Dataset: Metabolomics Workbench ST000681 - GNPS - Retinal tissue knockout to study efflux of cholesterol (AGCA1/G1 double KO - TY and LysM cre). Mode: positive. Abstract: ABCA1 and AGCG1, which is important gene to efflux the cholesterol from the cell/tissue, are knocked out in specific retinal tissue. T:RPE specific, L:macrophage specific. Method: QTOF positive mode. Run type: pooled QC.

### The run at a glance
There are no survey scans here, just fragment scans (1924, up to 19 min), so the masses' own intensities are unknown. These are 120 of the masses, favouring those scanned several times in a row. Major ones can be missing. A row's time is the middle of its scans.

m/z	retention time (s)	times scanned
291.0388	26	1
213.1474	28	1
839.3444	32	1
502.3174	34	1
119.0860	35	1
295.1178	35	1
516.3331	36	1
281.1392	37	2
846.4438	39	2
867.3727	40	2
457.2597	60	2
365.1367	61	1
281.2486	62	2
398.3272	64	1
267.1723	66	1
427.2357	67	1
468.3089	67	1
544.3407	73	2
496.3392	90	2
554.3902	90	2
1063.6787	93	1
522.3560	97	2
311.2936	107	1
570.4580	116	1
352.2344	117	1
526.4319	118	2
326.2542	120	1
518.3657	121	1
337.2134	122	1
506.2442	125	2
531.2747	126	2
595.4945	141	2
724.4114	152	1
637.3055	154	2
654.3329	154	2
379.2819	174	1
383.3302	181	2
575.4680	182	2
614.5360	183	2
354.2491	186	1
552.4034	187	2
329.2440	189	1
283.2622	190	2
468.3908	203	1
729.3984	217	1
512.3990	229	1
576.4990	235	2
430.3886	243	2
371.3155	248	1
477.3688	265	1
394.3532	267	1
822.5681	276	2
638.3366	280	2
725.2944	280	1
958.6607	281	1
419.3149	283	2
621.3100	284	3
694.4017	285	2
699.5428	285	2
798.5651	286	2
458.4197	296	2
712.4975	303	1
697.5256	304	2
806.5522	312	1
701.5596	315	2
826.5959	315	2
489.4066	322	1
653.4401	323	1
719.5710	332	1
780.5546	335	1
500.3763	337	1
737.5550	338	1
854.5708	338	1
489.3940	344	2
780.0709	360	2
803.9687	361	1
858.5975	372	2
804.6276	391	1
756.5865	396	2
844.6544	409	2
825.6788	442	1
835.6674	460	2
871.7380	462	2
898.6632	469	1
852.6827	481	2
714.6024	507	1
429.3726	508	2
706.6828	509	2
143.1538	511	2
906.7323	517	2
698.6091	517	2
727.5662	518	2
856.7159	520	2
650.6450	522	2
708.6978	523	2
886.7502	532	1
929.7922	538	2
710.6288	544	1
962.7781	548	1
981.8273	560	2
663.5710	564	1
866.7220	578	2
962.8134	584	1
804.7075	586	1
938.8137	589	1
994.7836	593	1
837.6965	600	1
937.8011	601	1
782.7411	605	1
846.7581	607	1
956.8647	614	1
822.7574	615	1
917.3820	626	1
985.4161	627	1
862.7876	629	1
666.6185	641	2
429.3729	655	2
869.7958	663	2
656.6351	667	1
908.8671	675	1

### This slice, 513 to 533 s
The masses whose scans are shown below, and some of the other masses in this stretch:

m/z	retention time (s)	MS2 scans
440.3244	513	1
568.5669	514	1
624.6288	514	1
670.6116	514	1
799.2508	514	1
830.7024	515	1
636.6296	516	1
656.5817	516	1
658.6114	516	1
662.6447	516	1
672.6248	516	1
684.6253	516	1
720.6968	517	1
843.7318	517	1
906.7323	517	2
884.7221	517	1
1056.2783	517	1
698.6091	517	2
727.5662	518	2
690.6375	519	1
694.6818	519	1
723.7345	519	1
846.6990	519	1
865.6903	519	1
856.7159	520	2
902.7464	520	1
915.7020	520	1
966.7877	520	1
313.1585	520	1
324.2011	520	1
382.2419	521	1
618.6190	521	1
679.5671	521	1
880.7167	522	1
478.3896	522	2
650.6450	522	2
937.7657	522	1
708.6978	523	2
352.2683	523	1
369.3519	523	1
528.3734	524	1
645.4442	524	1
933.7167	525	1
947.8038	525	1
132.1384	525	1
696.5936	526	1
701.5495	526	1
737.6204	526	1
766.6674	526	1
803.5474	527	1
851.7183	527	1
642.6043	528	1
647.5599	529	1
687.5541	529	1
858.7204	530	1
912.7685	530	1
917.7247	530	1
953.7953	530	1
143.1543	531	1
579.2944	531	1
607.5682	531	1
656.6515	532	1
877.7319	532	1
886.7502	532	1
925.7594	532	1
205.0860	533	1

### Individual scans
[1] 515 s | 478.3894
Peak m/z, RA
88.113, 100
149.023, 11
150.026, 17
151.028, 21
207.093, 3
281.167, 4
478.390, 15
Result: Ion formula probably C29H52NO4+. This scan alone may not settle the call. Estimated probability 0.78.
Assigned peaks: 88.113 = C5H14N+; 149.023 = C8H5O3+; 478.390 = precursor

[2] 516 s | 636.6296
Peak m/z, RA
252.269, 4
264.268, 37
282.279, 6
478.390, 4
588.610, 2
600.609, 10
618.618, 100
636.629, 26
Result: The fragments point to ceramide: Cer 18:1;O2/23:0, C41H81NO3, [M+H]+. Double-bond positions are not determined.
Assigned peaks: 264.268 = C18H34N+; 282.279 = C18H36NO+; 600.609 = C41H78NO+ (2 H2O lost); 618.618 = C41H80NO2+ (H2O lost); 636.629 = precursor

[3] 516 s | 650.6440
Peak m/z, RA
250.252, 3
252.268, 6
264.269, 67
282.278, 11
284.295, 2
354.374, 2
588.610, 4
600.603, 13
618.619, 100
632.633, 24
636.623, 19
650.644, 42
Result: The fragments point to ceramide: Cer 18:1;O2/24:0, C42H83NO3, [M+H]+. Double-bond positions are not determined.
Assigned peaks: 252.268 = C17H34N+; 264.269 = C18H34N+; 282.278 = C18H36NO+; 600.603 = C41H78NO+; 618.619 = C41H80NO2+ (CH4O lost); 632.633 = C42H82NO2+ (H2O lost); 650.644 = precursor

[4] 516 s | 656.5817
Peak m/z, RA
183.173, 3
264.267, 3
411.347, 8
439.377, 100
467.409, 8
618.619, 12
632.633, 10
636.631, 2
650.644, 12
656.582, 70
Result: [M+NH4]+ of TG 36:0, C39H74O6 (rule-based lipid annotation). Sum composition; the individual chains are not resolved.
Assigned peaks: 411.347 = C25H47O4+; 439.377 = C27H51O4+; 467.409 = C29H55O4+; 656.582 = precursor

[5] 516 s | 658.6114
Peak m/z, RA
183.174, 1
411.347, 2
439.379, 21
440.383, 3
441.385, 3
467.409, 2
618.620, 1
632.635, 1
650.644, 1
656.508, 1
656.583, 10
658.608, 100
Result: Appears at about the same time as scan 2, and the two masses fit one molecule, C41H81NO3, as [M+H]+ there and [M+Na]+ here. That would make the ion C41H81NNaO3+.

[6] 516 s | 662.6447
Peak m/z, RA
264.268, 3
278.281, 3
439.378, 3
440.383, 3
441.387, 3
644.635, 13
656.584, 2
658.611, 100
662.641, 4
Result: Composition C43H84NO3+; not identified further. This scan alone may not settle the call. Some main peaks are unassigned, so the spectrum may be mixed.

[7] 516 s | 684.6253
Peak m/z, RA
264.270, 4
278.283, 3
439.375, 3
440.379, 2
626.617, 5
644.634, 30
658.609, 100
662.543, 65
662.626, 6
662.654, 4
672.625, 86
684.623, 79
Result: Likely inorganic or metal-containing ion. Estimated probability 0.80.

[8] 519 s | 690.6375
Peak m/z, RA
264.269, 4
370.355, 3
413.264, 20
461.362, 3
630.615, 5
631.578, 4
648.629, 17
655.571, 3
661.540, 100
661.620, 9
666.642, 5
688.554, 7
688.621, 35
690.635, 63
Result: Composition C42H85NNaO4+; not identified further. This ion alone may not settle the call. Some main peaks are unassigned, so the spectrum may be mixed.

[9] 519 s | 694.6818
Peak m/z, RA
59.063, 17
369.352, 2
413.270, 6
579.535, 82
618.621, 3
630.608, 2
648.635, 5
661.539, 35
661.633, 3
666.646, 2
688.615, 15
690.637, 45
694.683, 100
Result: Likely inorganic or metal-containing ion. Estimated probability 0.80.

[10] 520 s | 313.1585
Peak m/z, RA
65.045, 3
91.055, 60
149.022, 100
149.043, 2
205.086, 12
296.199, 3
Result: Formula candidates: C15H25N2O3S+ 0.39. Fragments with one fitting formula: 91.055 C7H7+. Often a marker: 91.055 (benzyl or tropylium); isomers are possible.

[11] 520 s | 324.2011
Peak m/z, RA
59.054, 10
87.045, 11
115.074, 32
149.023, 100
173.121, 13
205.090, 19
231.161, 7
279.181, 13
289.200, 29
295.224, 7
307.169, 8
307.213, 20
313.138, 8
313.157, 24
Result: Ion formula probably C14H30NO7+. The call may need more than this one scan. Estimated probability 0.58.
Assigned peaks: 87.045 = C4H7O2+; 149.023 = C8H5O3+; 173.121 = C12H15N+•; 279.181 = C13H27O6+ (CH3NO lost)

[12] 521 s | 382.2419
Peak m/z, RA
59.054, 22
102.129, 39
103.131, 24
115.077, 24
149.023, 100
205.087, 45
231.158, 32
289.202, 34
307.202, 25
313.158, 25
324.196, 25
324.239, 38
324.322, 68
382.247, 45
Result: Fragments with one fitting formula: 102.129 C6H16N+.

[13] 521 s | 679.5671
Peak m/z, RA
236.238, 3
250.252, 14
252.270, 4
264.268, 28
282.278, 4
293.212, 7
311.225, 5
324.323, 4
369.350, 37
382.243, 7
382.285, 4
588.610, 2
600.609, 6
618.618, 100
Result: Ion formula probably C45H75O4+. This ion alone may not settle the call. Some main peaks are unassigned, so the spectrum may be mixed.

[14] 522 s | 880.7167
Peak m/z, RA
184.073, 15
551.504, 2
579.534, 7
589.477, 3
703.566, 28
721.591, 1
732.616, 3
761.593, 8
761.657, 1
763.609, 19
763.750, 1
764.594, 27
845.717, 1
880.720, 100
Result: [M+H]+ of PC O-44:4, C52H98NO7P (rule-based lipid annotation). Sum composition; the individual chains are not resolved.
Assigned peaks: 184.073 = C5H15NO4P+; 551.504 = C35H67O4+; 579.534 = C37H71O4+; 589.477 = C37H66O3P+; 761.657 = C48H90O4P+; 763.609 = C50H84O3P+; 764.594 = C45H83NO6P+; 880.720 = precursor

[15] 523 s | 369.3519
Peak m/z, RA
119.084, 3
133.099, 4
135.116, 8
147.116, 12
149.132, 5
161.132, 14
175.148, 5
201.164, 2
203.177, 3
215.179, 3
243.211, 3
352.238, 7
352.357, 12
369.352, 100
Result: Composition C27H45+; not identified further. Estimated probability 1.00. Class: Steroids and steroid derivatives.
Assigned peaks: 119.084 = C9H11+; 135.116 = C10H15+; 147.116 = C11H15+; 149.132 = C11H17+; 161.132 = C12H17+; 175.148 = C13H19+; 201.164 = C15H21+; 215.179 = C16H23+; 243.211 = C18H27+; 369.352 = precursor

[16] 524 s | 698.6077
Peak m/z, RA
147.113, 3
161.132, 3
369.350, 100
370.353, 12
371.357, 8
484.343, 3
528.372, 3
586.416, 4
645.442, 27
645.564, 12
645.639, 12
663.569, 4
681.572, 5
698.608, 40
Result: Ion C45H80NO4+, likely [M+NH4]+ of C45H76O4; structure open. Estimated probability 0.84. Class: Steroids and steroid derivatives. This scan alone may not settle the call.
Assigned peaks: 369.350 = C27H45+; 645.564 = C45H73O2+ (2 H2O + NH3 lost); 663.569 = C45H75O3+ (H2O + NH3 lost); 698.608 = precursor

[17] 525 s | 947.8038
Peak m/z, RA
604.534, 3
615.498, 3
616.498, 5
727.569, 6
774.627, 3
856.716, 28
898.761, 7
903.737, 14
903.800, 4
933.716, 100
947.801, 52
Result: Ion formula probably C57H107N2O8+. This ion alone may not settle the call. Some main peaks are unassigned, so the spectrum may be mixed.

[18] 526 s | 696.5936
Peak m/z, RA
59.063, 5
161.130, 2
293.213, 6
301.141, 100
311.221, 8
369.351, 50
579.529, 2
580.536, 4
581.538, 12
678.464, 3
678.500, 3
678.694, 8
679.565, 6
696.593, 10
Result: Ion formula probably C45H78NO4+. Estimated probability 0.74.
Assigned peaks: 301.141 = C18H21O4+; 311.221 = C18H31O4+; 369.351 = C27H45+; 679.565 = C45H75O4+ (NH3 lost); 696.593 = precursor

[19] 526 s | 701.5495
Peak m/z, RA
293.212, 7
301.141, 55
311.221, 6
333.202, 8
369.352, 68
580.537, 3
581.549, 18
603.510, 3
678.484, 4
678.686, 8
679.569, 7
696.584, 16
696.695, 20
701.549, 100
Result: Ion formula probably C45H74NaO4+. This ion alone may not settle the call. Estimated probability 0.73.
Assigned peaks: 293.212 = C18H29O3+; 311.221 = C18H31O4+; 333.202 = C18H30NaO4+; 369.352 = C27H45+; 701.549 = precursor

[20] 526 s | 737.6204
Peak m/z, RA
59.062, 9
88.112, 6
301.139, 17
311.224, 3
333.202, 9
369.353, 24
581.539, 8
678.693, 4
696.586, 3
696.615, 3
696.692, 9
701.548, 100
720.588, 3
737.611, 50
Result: Ion formula probably C47H81N2O4+. This ion alone may not settle the call. Some main peaks are unassigned, so the spectrum may be mixed.

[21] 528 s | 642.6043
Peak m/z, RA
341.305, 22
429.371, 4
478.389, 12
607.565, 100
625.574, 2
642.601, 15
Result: Level 3: DG 18:0_18:0 | C39H76O5 | [M+NH4]+. Branching and the place of the chain on the backbone are not determined.
Assigned peaks: 341.305 = C21H41O3+; 607.565 = C39H75O4+ (H2O + NH3 lost); 642.601 = precursor

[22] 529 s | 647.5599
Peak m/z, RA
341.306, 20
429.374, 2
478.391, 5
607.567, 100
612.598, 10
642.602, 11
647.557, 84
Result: Elutes with scan 21, and together they fit one molecule, C39H76O5, as [M+NH4]+ there and [M+Na]+ here. The ion is then C39H76NaO5+.
Assigned peaks: 341.306 = C21H41O3+; 647.557 = precursor

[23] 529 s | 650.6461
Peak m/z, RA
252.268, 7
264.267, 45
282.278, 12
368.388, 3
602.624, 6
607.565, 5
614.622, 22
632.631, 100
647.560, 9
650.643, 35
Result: Lipid: Cer 18:1;O2/24:0 (C42H83NO3, [M+H]+). Double-bond positions are not determined.
Assigned peaks: 252.268 = C17H34N+; 264.267 = C18H34N+; 282.278 = C18H36NO+; 602.624 = C41H80NO+ (CH4O2 lost); 614.622 = C42H80NO+ (2 H2O lost); 632.631 = C42H82NO2+ (H2O lost); 650.643 = precursor

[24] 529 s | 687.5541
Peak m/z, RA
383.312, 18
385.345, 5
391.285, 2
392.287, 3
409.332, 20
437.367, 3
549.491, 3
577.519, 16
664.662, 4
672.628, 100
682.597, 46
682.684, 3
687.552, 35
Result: Ion formula probably C41H76NaO6+. Some main peaks are unassigned, so the spectrum may be mixed.

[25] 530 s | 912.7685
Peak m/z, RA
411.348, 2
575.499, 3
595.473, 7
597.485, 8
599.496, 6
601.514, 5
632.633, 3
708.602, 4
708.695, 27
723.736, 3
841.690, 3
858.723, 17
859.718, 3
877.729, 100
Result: Ion formula probably C57H102NO7+.
Assigned peaks: 595.473 = C39H63O4+; 597.485 = C39H65O4+; 601.514 = C39H69O4+; 858.723 = C54H98O7+•; 877.729 = C57H97O6+ (H2O + NH3 lost)

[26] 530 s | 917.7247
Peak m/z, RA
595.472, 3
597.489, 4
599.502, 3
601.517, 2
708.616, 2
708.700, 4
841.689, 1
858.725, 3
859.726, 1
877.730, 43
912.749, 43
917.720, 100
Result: Composition C57H98NaO7+; not identified further. Estimated probability 0.96. Class: Glycerolipids. This ion alone may not settle the call.
Assigned peaks: 597.489 = C39H65O4+; 917.720 = precursor

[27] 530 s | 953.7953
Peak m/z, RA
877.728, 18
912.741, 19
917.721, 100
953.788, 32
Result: Composition C59H105N2O7+; not identified further. This ion alone may not settle the call. Some main peaks are unassigned, so the spectrum may be mixed.

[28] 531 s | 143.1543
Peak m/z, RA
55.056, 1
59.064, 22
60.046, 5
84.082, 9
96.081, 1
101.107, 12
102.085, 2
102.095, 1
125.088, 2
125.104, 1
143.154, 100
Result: Ion formula probably C8H19N2+. The call may need more than this one scan.

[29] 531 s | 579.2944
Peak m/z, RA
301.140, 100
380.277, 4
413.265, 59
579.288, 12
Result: Ion formula probably C32H44NaO8+. Estimated probability 0.69.
Assigned peaks: 301.140 = C16H22NaO4+; 579.288 = precursor

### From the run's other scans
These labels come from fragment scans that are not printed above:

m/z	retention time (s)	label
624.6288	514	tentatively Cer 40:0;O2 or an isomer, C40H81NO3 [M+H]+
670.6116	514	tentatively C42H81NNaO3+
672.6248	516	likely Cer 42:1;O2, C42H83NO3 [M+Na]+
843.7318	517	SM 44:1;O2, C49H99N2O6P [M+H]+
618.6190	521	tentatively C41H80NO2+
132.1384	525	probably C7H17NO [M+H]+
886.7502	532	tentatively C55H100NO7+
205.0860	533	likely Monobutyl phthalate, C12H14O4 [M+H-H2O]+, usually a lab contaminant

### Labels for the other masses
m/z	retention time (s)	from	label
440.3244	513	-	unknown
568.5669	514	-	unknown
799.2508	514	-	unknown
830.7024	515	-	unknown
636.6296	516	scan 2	Cer 18:1;O2/23:0, C41H81NO3 [M+H]+
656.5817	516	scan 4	TG 36:0, C39H74O6 [M+NH4]+
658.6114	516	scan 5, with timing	probably [M+Na]+ of the molecule that gives 636.6296 (Cer 18:1;O2/23:0)
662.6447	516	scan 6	probably C43H84NO3+ (the spectrum may be mixed)
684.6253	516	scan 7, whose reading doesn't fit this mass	unknown
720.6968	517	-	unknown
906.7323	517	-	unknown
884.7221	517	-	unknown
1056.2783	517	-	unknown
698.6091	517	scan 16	probably C45H76O4 [M+NH4]+
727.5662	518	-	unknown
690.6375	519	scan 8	probably C42H85NNaO4+ (the spectrum may be mixed)
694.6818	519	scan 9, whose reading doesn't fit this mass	unknown
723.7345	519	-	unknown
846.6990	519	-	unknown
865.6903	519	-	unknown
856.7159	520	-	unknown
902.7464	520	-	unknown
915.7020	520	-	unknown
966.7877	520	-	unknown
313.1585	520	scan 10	unknown
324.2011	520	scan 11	tentatively C14H30NO7+
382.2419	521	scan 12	unknown
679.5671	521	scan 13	tentatively C45H75O4+ (the spectrum may be mixed)
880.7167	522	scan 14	PC O-44:4, C52H98NO7P [M+H]+
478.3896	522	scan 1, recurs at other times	tentatively C29H52NO4+ (perhaps background, or a peak's tail)
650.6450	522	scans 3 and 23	Cer 18:1;O2/24:0, C42H83NO3 [M+H]+
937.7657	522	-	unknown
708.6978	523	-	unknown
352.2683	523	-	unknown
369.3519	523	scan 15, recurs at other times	C27H45+ (perhaps background, or a peak's tail)
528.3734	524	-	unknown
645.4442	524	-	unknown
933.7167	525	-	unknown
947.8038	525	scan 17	tentatively C57H107N2O8+ (the spectrum may be mixed)
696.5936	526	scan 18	tentatively C45H78NO4+
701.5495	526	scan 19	tentatively C45H74NaO4+
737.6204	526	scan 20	tentatively C47H81N2O4+ (the spectrum may be mixed)
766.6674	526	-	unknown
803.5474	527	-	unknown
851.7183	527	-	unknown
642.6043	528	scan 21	DG 18:0_18:0, C39H76O5 [M+NH4]+
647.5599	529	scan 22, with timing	probably [M+Na]+ of the molecule that gives 642.6043 (DG 18:0_18:0)
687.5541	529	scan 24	tentatively C41H76NaO6+ (the spectrum may be mixed)
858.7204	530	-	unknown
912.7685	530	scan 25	tentatively C57H102NO7+
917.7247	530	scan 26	probably C57H98NaO7+
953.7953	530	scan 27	probably C59H105N2O7+ (the spectrum may be mixed)
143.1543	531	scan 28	tentatively C8H19N2+
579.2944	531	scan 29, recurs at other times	tentatively C32H44NaO8+ (perhaps background, or a peak's tail)
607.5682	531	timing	probably [M+H-H2O]+ of the molecule that gives 642.6043 (DG 18:0_18:0)
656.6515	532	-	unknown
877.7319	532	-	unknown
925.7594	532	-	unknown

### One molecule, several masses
- At 516 s, 2 masses probably come from one molecule, Cer 18:1;O2/23:0 (C41H81NO3): 636.6296 [M+H]+ and 658.6114 [M+Na]+.
- At 528 s, 3 masses probably come from one molecule, DG 18:0_18:0 (C39H76O5): 642.6043 [M+NH4]+, 647.5599 [M+Na]+ and 607.5682 [M+H-H2O]+.